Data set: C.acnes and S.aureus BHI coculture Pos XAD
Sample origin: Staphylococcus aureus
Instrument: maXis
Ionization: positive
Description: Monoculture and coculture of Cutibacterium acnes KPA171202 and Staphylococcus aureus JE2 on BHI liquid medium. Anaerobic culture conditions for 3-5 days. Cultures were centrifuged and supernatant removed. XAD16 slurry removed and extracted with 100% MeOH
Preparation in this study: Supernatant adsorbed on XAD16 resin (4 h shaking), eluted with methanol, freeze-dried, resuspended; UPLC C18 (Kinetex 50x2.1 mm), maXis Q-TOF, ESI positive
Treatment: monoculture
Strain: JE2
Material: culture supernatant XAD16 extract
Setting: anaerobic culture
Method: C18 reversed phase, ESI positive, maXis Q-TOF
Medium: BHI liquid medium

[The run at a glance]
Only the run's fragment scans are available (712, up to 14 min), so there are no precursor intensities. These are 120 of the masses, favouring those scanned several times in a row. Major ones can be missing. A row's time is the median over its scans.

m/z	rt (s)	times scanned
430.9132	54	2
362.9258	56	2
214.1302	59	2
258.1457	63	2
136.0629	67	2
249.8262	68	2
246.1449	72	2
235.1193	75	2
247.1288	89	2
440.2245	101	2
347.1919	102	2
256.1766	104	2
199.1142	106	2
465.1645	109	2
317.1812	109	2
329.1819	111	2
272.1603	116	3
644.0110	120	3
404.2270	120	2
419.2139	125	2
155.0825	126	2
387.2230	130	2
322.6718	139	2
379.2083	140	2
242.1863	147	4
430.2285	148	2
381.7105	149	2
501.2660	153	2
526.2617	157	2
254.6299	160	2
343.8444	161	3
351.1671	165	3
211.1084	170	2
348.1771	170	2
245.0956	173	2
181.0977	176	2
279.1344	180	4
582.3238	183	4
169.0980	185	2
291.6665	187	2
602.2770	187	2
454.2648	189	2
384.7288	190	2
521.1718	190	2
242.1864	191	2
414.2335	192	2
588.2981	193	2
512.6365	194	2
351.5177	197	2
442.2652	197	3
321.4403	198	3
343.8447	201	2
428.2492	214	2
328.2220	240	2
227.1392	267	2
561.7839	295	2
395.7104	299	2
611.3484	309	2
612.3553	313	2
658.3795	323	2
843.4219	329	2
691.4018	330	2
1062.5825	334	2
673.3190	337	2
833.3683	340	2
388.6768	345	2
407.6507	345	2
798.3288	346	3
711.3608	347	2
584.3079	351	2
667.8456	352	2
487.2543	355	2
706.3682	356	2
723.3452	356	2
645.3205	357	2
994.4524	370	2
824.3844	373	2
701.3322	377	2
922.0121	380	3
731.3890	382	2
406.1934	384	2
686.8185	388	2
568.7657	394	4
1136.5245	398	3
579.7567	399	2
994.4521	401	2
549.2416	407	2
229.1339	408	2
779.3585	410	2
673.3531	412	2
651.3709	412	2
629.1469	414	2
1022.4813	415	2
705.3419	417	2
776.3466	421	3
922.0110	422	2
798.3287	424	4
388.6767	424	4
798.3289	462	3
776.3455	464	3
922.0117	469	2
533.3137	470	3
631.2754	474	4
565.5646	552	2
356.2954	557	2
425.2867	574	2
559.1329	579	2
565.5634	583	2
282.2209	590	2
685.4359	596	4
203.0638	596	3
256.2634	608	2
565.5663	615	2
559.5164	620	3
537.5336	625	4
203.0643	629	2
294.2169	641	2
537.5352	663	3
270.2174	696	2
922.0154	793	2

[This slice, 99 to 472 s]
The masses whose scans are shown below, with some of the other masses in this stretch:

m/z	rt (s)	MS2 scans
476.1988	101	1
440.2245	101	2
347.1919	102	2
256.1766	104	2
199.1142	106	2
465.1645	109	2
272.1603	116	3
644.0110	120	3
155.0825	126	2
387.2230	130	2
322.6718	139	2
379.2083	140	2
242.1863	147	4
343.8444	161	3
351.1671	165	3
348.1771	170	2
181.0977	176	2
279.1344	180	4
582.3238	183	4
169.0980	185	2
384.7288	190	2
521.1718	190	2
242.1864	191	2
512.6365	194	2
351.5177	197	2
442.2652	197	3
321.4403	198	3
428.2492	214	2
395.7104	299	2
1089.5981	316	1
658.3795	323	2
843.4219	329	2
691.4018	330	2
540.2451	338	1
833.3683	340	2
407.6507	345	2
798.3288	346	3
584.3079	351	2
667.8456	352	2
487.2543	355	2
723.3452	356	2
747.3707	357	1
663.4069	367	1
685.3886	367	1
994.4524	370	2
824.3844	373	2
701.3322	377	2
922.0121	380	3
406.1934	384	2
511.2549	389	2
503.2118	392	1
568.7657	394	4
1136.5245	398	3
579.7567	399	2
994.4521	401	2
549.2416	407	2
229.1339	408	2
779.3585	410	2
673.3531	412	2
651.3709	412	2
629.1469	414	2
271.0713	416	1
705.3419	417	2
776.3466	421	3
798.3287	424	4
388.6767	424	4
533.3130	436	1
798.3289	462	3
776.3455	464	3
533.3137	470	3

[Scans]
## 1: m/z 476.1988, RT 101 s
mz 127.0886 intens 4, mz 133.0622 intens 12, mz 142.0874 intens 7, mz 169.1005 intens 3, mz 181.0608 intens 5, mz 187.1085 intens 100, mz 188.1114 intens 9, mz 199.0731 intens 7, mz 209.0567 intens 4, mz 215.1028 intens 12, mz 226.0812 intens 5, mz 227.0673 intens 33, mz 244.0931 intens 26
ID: Composition C18H30N5O10+; not identified further.

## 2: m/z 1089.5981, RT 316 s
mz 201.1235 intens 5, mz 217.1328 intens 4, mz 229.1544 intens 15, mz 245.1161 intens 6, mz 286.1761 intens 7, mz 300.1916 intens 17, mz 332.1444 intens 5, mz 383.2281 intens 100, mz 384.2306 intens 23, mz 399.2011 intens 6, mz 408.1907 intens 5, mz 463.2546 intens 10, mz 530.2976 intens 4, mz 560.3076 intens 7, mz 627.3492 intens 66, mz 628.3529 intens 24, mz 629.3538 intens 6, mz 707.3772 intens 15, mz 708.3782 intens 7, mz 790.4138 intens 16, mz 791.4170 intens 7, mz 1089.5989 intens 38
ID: [M+H]+ of C55H80N10O13; a weak lead is CCC(C)C(NC(=O)C1CCCN1C(=O)CNC(=O)C1CCCN1C(=O)C(Cc1ccccc1)NC(=O)C1CCCN1C(=O)C(Cc1ccc(O)cc1)NC(=O)C(NC(=O)C(CC(C)C)NC(=O)C(N)CO)C(C)C)C(=O)O or something close to it. (p = 0.50).
Peaks:
- 201.1235 C9H17N2O3+
- 217.1328 C13H17N2O+
- 229.1544 C11H21N2O3+
- 245.1161 C15H17O3+
- 1089.5989 C55H81N10O13+ precursor

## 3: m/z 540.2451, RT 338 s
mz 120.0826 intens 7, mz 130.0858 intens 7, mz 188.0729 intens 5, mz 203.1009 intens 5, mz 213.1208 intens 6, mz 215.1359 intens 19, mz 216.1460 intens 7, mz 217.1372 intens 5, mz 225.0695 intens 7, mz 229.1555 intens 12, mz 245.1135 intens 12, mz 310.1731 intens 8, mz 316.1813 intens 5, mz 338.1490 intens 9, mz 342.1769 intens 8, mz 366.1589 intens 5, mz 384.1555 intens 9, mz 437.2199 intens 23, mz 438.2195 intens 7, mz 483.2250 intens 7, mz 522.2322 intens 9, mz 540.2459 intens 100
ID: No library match. Candidate ion formulas, none certain: C30H33F3N3O3+ 0.24. Neutral losses: H2O to 522.2322.

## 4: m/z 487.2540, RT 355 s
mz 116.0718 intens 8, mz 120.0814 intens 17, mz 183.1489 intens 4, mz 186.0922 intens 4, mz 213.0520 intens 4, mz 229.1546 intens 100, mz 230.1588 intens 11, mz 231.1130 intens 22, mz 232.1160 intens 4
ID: Composition C25H35N4O6+; not identified further. (p = 0.92).
Peaks:
- 120.0814 C8H10N+
- 183.1489 C10H19N2O+
- 229.1546 C11H21N2O3+
- 231.1130 C13H15N2O2+

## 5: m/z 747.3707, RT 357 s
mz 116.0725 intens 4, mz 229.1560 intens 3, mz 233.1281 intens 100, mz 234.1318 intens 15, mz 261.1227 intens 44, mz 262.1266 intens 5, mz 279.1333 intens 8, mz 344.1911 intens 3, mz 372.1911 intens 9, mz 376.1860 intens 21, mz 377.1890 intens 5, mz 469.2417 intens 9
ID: Ion C39H51N6O9+, likely [M+H]+ of C39H50N6O9; structure open. (p = 0.96). Likely class: Polypeptides.
Peaks:
- 233.1281 C13H17N2O2+
- 261.1227 C14H17N2O3+
- 372.1911 C20H26N3O4+
- 376.1860 C19H26N3O5+

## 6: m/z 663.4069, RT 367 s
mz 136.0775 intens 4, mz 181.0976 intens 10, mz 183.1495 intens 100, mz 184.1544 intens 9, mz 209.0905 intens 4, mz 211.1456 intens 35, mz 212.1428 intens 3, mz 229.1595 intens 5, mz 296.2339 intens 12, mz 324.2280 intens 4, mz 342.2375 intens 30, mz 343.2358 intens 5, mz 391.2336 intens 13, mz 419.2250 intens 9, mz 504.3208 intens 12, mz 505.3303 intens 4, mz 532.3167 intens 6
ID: Ion C33H55N6O8+, likely [M+H]+ of C33H54N6O8; structure open. (p = 0.96).
Peaks:
- 181.0976 C9H13N2O2+
- 183.1495 C10H19N2O+
- 209.0905 C10H13N2O3+
- 324.2280 C17H30N3O3+
- 342.2375 C17H32N3O4+
- 343.2358 C21H31N2O2+
- 504.3208 C31H42N3O3+
- 532.3167 C32H42N3O4+

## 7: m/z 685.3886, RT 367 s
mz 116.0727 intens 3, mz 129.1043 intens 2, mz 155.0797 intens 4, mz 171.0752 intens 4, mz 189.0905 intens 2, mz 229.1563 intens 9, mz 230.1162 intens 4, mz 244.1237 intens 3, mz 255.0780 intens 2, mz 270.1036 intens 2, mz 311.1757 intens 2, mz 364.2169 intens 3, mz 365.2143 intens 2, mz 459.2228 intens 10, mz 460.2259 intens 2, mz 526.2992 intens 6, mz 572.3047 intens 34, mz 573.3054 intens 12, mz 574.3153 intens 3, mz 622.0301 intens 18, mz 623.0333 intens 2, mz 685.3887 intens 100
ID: Comes out with scan 6, and the two masses fit one molecule, C33H54N6O8, as [M+H]+ there and [M+Na]+ here. So this ion is probably C33H54N6NaO8+.
Peaks:
- 155.0797 C5H9N5O+•
- 171.0752 C7H11N2O3+
- 189.0905 C12H13O2+
- 229.1563 C14H22NaO+
- 230.1162 C14H16NO2+
- 244.1237 C5H18N5O6+
- 685.3887 C33H54N6NaO8+ precursor

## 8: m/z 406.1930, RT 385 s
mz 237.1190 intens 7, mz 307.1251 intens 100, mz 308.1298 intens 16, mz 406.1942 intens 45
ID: Ion C18H29N3NaO6+, likely [M+Na]+ of C18H29N3O6; structure open. (p = 0.99).
Peaks:
- 237.1190 C10H18N2NaO3+ (loss of C8H11NO3)
- 307.1251 C13H20N2NaO5+ (loss of C5H9NO)
- 406.1942 C18H29N3NaO6+ precursor

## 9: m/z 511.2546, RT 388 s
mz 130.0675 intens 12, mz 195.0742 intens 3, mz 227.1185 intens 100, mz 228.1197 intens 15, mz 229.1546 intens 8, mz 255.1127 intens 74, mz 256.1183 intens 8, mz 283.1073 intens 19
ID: Ion C27H35N4O6+, likely [M+H]+ of C27H34N4O6; structure open. (p = 0.95).
Peaks:
- 227.1185 C14H15N2O+
- 229.1546 C11H21N2O3+
- 255.1127 C15H15N2O2+
- 283.1073 C16H15N2O3+

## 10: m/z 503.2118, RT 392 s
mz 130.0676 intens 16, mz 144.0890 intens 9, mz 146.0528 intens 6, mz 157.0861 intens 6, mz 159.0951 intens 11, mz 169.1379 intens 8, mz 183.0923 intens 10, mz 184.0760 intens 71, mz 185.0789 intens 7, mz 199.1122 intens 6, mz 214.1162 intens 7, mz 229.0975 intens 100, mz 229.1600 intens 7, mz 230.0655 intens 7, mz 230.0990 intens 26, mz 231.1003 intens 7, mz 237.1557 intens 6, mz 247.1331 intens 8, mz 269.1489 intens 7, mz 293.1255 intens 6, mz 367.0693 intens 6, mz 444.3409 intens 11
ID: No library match. No confident formula. By mass alone: 157.0861 C8H13O3+.

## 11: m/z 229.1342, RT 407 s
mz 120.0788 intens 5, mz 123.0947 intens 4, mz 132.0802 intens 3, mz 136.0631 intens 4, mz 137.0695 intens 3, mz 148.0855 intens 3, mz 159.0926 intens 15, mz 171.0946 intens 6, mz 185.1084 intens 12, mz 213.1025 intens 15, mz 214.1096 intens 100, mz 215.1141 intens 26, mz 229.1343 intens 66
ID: Ion C14H17N2O+, likely [M+H]+ of C14H16N2O; structure open. This scan alone may not settle the call. (p = 0.85).
Ranked candidates for C14H16N2O [M+H]+:
- Aureusimine B, CC(C)c1ncc(Cc2ccccc2)[nH]c1=O 0.25
- something else 0.75
Peaks:
- 213.1025 C13H13N2O+ (loss of CH4)
- 214.1096 C13H14N2O+•
- 229.1343 C14H17N2O+ precursor

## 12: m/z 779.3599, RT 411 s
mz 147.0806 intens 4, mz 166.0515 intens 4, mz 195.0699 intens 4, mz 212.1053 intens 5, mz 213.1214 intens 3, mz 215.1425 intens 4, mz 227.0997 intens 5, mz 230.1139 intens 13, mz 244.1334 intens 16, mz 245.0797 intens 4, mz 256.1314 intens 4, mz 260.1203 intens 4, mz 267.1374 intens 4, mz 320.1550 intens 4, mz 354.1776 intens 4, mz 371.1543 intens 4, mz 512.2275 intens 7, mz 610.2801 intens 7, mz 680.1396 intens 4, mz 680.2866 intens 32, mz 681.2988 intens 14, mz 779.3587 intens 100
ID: Tentative composition C37H52N6NaO11+. This ion alone may not settle the call. (p = 0.69).
Peaks:
- 147.0806 C10H11O+
- 166.0515 C11H6N2+•
- 212.1053 C14H14NO+
- 215.1425 C15H19O+
- 244.1334 C15H18NO2+
- 267.1374 C18H19O2+
- 779.3587 C37H52N6NaO11+ precursor

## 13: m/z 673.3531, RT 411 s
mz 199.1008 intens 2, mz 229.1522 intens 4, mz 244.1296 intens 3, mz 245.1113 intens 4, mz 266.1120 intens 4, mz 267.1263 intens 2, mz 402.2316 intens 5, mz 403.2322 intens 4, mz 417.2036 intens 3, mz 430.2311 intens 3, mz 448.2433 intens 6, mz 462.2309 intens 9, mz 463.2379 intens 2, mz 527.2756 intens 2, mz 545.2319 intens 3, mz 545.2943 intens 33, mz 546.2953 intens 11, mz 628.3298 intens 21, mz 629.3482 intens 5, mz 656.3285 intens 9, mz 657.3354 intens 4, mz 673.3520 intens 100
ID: Ion C31H50N6NaO9+, likely [M+Na]+ of C31H50N6O9; structure open. (p = 0.75).
Peaks:
- 229.1522 C9H22N2NaO3+
- 628.3298 C30H47N5NaO8+ (loss of CH3NO)
- 656.3285 C31H47N5NaO9+ (loss of NH3)
- 657.3354 C31H48N5NaO9+•
- 673.3520 C31H50N6NaO9+ precursor

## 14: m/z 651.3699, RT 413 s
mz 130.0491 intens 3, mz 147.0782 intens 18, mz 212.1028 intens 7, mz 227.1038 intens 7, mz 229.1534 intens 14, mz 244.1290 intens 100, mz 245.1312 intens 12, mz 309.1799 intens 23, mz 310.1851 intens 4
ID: Appears at about the same time as scan 13, and the two masses fit one molecule, C31H50N6O9, as [M+Na]+ there and [M+H]+ here. So this ion is probably C31H51N6O9+.
Peaks:
- 147.0782 C8H9N3+•
- 212.1028 C9H14N3O3+
- 227.1038 C11H11N6+
- 229.1534 C11H21N2O3+
- 244.1290 C10H18N3O4+

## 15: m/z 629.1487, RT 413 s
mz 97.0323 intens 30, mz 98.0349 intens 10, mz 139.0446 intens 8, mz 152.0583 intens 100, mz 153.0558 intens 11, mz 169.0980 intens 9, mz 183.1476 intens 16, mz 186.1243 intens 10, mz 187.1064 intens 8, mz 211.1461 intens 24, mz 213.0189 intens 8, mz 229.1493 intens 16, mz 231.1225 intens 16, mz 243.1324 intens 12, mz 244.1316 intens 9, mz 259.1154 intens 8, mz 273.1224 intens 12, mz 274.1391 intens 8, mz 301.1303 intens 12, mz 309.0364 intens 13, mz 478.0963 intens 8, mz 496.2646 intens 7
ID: Tentative composition C20H26N10O12P+. This scan alone may not settle the call. (p = 0.64).
Ranked candidates for C20H25N10O12P [M+H]+:
- Nc1nc2c(ncn2C2OC(COP(=O)(O)OC3C(CO)OC(n4cnc5c(=O)[nH]c(N)nc54)C3O)C(O)C2O)c(=O)[nH]1 0.16
- Nc1nc2c(ncn2C2OC(COP(=O)(O)OCC3OC(n4cnc5c(=O)[nH]c(N)nc54)C(O)C3O)C(O)C2O)c(=O)[nH]1 0.12
- Nc1nc2c(ncn2C2OC(COP(=O)(O)OC3C(O)C(CO)OC3n3cnc4c(=O)[nH]c(N)nc43)C(O)C2O)c(=O)[nH]1 0.06
- something else 0.66
Peaks:
- 153.0558 C11H7N+•
- 169.0980 C6H18O3P+

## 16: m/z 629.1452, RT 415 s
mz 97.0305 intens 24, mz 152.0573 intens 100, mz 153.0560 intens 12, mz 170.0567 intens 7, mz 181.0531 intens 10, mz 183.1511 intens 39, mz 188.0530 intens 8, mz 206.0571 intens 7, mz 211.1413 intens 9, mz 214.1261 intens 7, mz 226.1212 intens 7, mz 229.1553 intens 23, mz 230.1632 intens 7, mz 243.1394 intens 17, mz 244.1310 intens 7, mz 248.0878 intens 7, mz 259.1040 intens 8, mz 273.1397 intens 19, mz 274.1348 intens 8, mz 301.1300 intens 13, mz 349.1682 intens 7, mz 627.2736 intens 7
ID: Ion C20H26N10O12P+, likely [M+H]+ of C20H25N10O12P; structure open. (p = 0.74).
Ranked candidates for C20H25N10O12P [M+H]+:
- Nc1nc2c(ncn2C2OC(COP(=O)(O)OC3C(CO)OC(n4cnc5c(=O)[nH]c(N)nc54)C3O)C(O)C2O)c(=O)[nH]1 0.25
- Nc1nc2c(ncn2C2OC(COP(=O)(O)OCC3OC(n4cnc5c(=O)[nH]c(N)nc54)C(O)C3O)C(O)C2O)c(=O)[nH]1 0.19
- Nc1nc2c(ncn2C2OC(COP(=O)(O)OC3C(O)C(CO)OC3n3cnc4c(=O)[nH]c(N)nc43)C(O)C2O)c(=O)[nH]1 0.12
- something else 0.44
Peaks:
- 153.0560 C11H7N+•
- 170.0567 C4H13NO4P+
- 229.1553 C11H21N2O3+
- 230.1632 C14H20N3+

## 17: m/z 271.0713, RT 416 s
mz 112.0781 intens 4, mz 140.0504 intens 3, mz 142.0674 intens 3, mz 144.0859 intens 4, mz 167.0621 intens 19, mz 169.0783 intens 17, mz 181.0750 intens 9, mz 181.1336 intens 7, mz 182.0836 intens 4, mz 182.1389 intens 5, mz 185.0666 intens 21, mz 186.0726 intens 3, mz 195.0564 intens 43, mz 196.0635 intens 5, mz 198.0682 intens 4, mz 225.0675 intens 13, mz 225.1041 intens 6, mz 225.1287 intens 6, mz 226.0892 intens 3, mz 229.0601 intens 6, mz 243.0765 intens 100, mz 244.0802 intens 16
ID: Tentative composition C14H11N2O4+. This scan alone may not settle the call.

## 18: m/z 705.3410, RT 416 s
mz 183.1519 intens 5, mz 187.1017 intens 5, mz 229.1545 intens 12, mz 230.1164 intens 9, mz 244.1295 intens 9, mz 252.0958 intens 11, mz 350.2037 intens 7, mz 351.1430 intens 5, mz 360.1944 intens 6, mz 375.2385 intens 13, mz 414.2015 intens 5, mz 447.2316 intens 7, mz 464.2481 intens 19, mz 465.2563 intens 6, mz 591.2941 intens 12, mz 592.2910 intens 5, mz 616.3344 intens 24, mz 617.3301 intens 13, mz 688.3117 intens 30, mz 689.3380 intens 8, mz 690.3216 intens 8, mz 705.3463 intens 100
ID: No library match. No confident formula. Neutral losses: NH3 to 688.3117.

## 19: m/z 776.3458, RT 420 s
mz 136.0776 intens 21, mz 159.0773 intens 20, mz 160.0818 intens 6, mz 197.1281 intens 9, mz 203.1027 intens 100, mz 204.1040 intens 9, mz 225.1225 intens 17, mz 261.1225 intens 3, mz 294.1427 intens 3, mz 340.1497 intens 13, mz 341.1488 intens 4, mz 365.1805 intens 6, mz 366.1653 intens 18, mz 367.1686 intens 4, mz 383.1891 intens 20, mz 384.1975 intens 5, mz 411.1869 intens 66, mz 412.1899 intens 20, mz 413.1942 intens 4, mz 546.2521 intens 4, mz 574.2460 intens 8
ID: Ion C35H50N7O13+, likely [M+H]+ of C35H49N7O13; structure open. (p = 0.93).
Ranked candidates for C35H49N7O13 [M+H]+:
- CC(C)CC(NC(=O)C1CCC(=O)N1)C(=O)NC(CC(=O)O)C(=O)NC(C)C(=O)NC(Cc1ccc(O)cc1)C(=O)N1CCCC1C(=O)NC(CO)C(=O)O (in silico) 0.10
- something else 0.90
Peaks:
- 197.1281 C10H17N2O2+
- 225.1225 C11H17N2O3+

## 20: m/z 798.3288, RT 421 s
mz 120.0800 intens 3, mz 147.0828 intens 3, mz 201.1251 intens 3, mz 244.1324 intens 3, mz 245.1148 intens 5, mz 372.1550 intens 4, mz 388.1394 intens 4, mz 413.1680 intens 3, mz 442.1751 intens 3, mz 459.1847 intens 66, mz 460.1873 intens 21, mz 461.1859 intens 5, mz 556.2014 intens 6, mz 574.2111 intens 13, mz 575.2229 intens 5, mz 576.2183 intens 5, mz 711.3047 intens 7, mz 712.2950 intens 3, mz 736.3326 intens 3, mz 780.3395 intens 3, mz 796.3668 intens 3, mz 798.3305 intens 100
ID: Appears at about the same time as scan 19, and the two masses fit one molecule, C35H49N7O13, as [M+H]+ there and [M+Na]+ here. So this ion is probably C35H49N7NaO13+.
Peaks:
- 120.0800 C8H10N+
- 201.1251 C12H18NaO+
- 244.1324 C15H18NO2+
- 712.2950 C33H42N7O11+
- 798.3305 C35H49N7NaO13+ precursor

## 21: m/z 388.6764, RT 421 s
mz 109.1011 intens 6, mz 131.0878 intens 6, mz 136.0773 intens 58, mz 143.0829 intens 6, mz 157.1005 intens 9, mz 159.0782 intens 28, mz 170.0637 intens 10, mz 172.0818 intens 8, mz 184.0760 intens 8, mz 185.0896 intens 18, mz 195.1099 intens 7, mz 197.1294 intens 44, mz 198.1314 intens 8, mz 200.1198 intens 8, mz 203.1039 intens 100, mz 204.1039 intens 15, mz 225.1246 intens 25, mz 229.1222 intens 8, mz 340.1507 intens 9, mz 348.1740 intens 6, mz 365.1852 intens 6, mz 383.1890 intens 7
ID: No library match. No confident formula. By mass alone: 157.1005 C12H13+, 109.1011 C8H13+.

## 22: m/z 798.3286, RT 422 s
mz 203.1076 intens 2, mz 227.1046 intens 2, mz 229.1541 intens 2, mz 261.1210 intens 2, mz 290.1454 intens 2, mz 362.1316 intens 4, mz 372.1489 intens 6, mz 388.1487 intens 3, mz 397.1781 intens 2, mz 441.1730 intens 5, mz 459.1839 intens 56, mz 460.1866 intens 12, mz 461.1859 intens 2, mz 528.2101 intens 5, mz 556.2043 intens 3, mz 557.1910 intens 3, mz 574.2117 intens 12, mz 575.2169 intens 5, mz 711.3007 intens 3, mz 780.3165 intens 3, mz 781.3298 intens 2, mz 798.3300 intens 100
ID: Elutes with scan 19, and together they fit one molecule, C35H49N7O13, as [M+H]+ there and [M+Na]+ here. The ion is then C35H49N7NaO13+.
Peaks:
- 780.3165 C35H47N7NaO12+ (loss of H2O)
- 798.3300 C35H49N7NaO13+ precursor

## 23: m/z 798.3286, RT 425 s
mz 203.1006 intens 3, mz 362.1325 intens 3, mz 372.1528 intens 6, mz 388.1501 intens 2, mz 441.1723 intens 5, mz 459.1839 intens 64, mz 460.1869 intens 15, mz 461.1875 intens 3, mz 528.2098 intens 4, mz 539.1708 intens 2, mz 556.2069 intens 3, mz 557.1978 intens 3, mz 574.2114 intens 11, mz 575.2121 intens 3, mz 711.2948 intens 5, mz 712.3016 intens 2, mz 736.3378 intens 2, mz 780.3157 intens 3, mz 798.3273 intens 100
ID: Comes out with scan 19, and the two masses fit one molecule, C35H49N7O13, as [M+H]+ there and [M+Na]+ here. So this ion is probably C35H49N7NaO13+.
Peaks:
- 780.3157 C35H47N7NaO12+ (loss of H2O)
- 798.3273 C35H49N7NaO13+ precursor

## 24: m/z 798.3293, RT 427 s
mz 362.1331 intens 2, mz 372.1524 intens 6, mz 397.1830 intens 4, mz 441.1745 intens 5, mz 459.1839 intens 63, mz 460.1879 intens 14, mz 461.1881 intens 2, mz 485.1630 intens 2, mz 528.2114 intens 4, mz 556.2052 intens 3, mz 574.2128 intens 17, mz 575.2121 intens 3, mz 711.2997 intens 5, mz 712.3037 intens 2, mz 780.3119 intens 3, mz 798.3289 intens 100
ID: Appears at about the same time as scan 19, and together they fit one molecule, C35H49N7O13, as [M+H]+ there and [M+Na]+ here. That would make the ion C35H49N7NaO13+.
Peaks:
- 711.2997 C34H43N6O11+
- 780.3119 C35H47N7NaO12+ (loss of H2O)
- 798.3289 C35H49N7NaO13+ precursor

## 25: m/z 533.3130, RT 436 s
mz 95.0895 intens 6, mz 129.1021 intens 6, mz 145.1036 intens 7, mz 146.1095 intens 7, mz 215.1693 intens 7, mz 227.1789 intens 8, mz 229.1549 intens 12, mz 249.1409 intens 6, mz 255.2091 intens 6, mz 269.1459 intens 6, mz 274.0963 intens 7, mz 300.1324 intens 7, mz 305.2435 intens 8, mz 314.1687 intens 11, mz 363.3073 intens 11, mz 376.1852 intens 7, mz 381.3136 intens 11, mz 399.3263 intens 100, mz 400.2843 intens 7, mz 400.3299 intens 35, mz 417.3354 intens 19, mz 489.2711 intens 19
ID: Ion C27H49O8S+, likely [M+H]+ of C27H48O8S; structure open. (p = 0.80).
Ranked candidates for C27H48O8S [M+H]+:
- CC(C)C(O)CCC(C)C1CC(OS(=O)(=O)O)C2C3CC(O)C4(O)CC(O)CCC4(C)C3CCC12C 0.20
- CC(C)C(CCC(C)C1CC(O)C2C3CC(O)C4(O)CC(O)CCC4(C)C3CCC12C)OS(=O)(=O)O 0.03
- something else 0.77
Peaks:
- 145.1036 C8H17S+
- 227.1789 C17H23+
- 255.2091 C19H27+
- 399.3263 C24H47O2S+ (loss of C3H2O6)

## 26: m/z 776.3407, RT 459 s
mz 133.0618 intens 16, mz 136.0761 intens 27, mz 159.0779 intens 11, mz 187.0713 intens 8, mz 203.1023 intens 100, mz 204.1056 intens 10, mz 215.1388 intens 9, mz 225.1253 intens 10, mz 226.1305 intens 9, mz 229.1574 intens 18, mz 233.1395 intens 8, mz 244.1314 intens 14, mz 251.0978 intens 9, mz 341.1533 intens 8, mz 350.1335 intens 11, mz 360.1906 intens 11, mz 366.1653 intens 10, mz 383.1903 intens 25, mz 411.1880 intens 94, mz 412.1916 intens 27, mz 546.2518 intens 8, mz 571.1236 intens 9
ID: Ion C35H50N7O13+, likely [M+H]+ of C35H49N7O13; structure open. This scan alone may not settle the call. (p = 0.75).
Peaks:
- 136.0761 C8H10NO+
- 159.0779 C9H9N3+•
- 215.1388 C10H19N2O3+
- 229.1574 C16H21O+
- 233.1395 C12H17N4O+
- 244.1314 C15H18NO2+
- 251.0978 C7H15N4O6+

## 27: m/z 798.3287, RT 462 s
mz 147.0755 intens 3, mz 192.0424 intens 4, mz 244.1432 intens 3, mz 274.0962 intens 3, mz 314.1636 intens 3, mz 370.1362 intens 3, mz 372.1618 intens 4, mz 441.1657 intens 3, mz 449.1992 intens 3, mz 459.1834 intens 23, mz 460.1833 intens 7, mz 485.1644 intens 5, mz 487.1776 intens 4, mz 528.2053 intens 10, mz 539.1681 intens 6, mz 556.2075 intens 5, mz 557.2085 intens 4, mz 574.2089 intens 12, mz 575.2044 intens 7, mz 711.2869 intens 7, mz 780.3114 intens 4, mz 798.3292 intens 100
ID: Elutes with scan 26, and the two masses fit one molecule, C35H49N7O13, as [M+H]+ there and [M+Na]+ here. So this ion is probably C35H49N7NaO13+.
Peaks:
- 147.0755 C5H11N2O3+
- 244.1432 C14H18N3O+
- 274.0962 C17H12N3O+
- 780.3114 C35H47N7NaO12+ (loss of H2O)
- 798.3292 C35H49N7NaO13+ precursor

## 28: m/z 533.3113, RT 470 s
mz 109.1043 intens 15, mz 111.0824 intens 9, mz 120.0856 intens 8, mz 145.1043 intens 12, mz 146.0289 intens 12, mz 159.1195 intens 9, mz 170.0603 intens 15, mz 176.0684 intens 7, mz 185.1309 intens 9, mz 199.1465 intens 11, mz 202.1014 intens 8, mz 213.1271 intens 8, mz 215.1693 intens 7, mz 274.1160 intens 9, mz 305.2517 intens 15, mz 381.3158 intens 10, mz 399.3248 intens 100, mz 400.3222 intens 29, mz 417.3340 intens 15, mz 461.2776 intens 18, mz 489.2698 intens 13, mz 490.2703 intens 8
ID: Ion C27H49O8S+, likely [M+H]+ of C27H48O8S; structure open. Much of the strong signal is not assigned to this ion.

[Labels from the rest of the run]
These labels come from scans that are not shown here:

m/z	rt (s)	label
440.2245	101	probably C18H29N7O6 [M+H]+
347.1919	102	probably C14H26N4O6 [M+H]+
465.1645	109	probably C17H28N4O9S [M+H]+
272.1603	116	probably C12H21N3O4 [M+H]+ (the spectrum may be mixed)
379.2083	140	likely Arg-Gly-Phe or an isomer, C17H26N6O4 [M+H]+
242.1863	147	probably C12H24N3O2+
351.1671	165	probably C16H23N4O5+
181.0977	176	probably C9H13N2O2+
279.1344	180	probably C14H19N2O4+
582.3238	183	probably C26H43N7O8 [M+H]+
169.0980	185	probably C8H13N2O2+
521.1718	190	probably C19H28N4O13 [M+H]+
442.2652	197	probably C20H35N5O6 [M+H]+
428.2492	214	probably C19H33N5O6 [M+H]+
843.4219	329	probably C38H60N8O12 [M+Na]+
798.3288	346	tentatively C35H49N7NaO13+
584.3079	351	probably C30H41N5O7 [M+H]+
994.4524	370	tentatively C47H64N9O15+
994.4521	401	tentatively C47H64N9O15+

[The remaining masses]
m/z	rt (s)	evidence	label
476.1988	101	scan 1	probably C18H30N5O10+
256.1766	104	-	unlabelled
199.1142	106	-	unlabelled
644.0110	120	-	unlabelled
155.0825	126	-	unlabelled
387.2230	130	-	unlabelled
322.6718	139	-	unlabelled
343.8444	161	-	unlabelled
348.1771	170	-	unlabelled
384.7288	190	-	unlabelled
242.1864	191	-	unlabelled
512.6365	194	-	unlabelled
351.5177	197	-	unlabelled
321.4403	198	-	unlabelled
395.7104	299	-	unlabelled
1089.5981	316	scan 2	tentatively CCC(C)C(NC(=O)C1CCCN1C(=O)CNC(=O)C1CCCN1C(=O)C(Cc1ccccc1)NC(=O)C1CCCN1C(=O)C(Cc1ccc(O)cc1)NC(=O)C(NC(=O)C(CC(C)C)NC(=O)C(N)CO)C(C)C)C(=O)O or an isomer, C55H80N10O13 [M+H]+
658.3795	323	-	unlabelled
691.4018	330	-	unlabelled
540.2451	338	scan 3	unlabelled
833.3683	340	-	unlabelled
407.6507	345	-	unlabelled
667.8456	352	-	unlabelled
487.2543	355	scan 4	C25H35N4O6+
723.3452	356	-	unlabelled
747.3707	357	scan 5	probably C39H50N6O9 [M+H]+
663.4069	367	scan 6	probably C33H54N6O8 [M+H]+
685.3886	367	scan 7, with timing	probably [M+Na]+ of the molecule that gives 663.4069 (C33H54N6O8)
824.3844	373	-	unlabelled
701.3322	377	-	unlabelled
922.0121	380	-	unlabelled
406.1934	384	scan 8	probably C18H29N3O6 [M+Na]+
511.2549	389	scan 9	probably C27H34N4O6 [M+H]+
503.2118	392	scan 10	unlabelled
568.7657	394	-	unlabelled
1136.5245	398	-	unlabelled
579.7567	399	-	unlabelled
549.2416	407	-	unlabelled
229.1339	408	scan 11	probably C14H16N2O [M+H]+
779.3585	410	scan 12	tentatively C37H52N6NaO11+
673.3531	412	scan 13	probably C31H50N6O9 [M+Na]+
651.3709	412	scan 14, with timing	probably [M+H]+ of the molecule that gives 673.3531 (C31H50N6O9)
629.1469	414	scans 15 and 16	probably C20H25N10O12P [M+H]+
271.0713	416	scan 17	tentatively C14H11N2O4+
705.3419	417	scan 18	unlabelled
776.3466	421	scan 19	probably C35H49N7O13 [M+H]+
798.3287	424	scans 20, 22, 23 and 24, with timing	probably [M+Na]+ of the molecule that gives 776.3466 (C35H49N7O13)
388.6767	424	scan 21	unlabelled
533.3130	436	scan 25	probably C27H48O8S [M+H]+
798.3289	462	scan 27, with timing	probably [M+Na]+ of the molecule that gives 776.3455 (C35H49N7O13)
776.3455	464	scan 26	probably C35H49N7O13 [M+H]+
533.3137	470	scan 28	probably C27H48O8S [M+H]+ (the spectrum may be mixed)

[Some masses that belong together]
- At 367 s, 2 masses probably come from one molecule, C33H54N6O8: 663.4069 [M+H]+ and 685.3886 [M+Na]+.
- At 412 s, 2 masses probably come from one molecule, C31H50N6O9: 673.3531 [M+Na]+ and 651.3709 [M+H]+.
- At 421 s, 2 masses probably come from one molecule, C35H49N7O13: 776.3466 [M+H]+ and 798.3287 [M+Na]+.
- At 464 s, 2 masses probably come from one molecule, C35H49N7O13: 776.3455 [M+H]+ and 798.3289 [M+Na]+.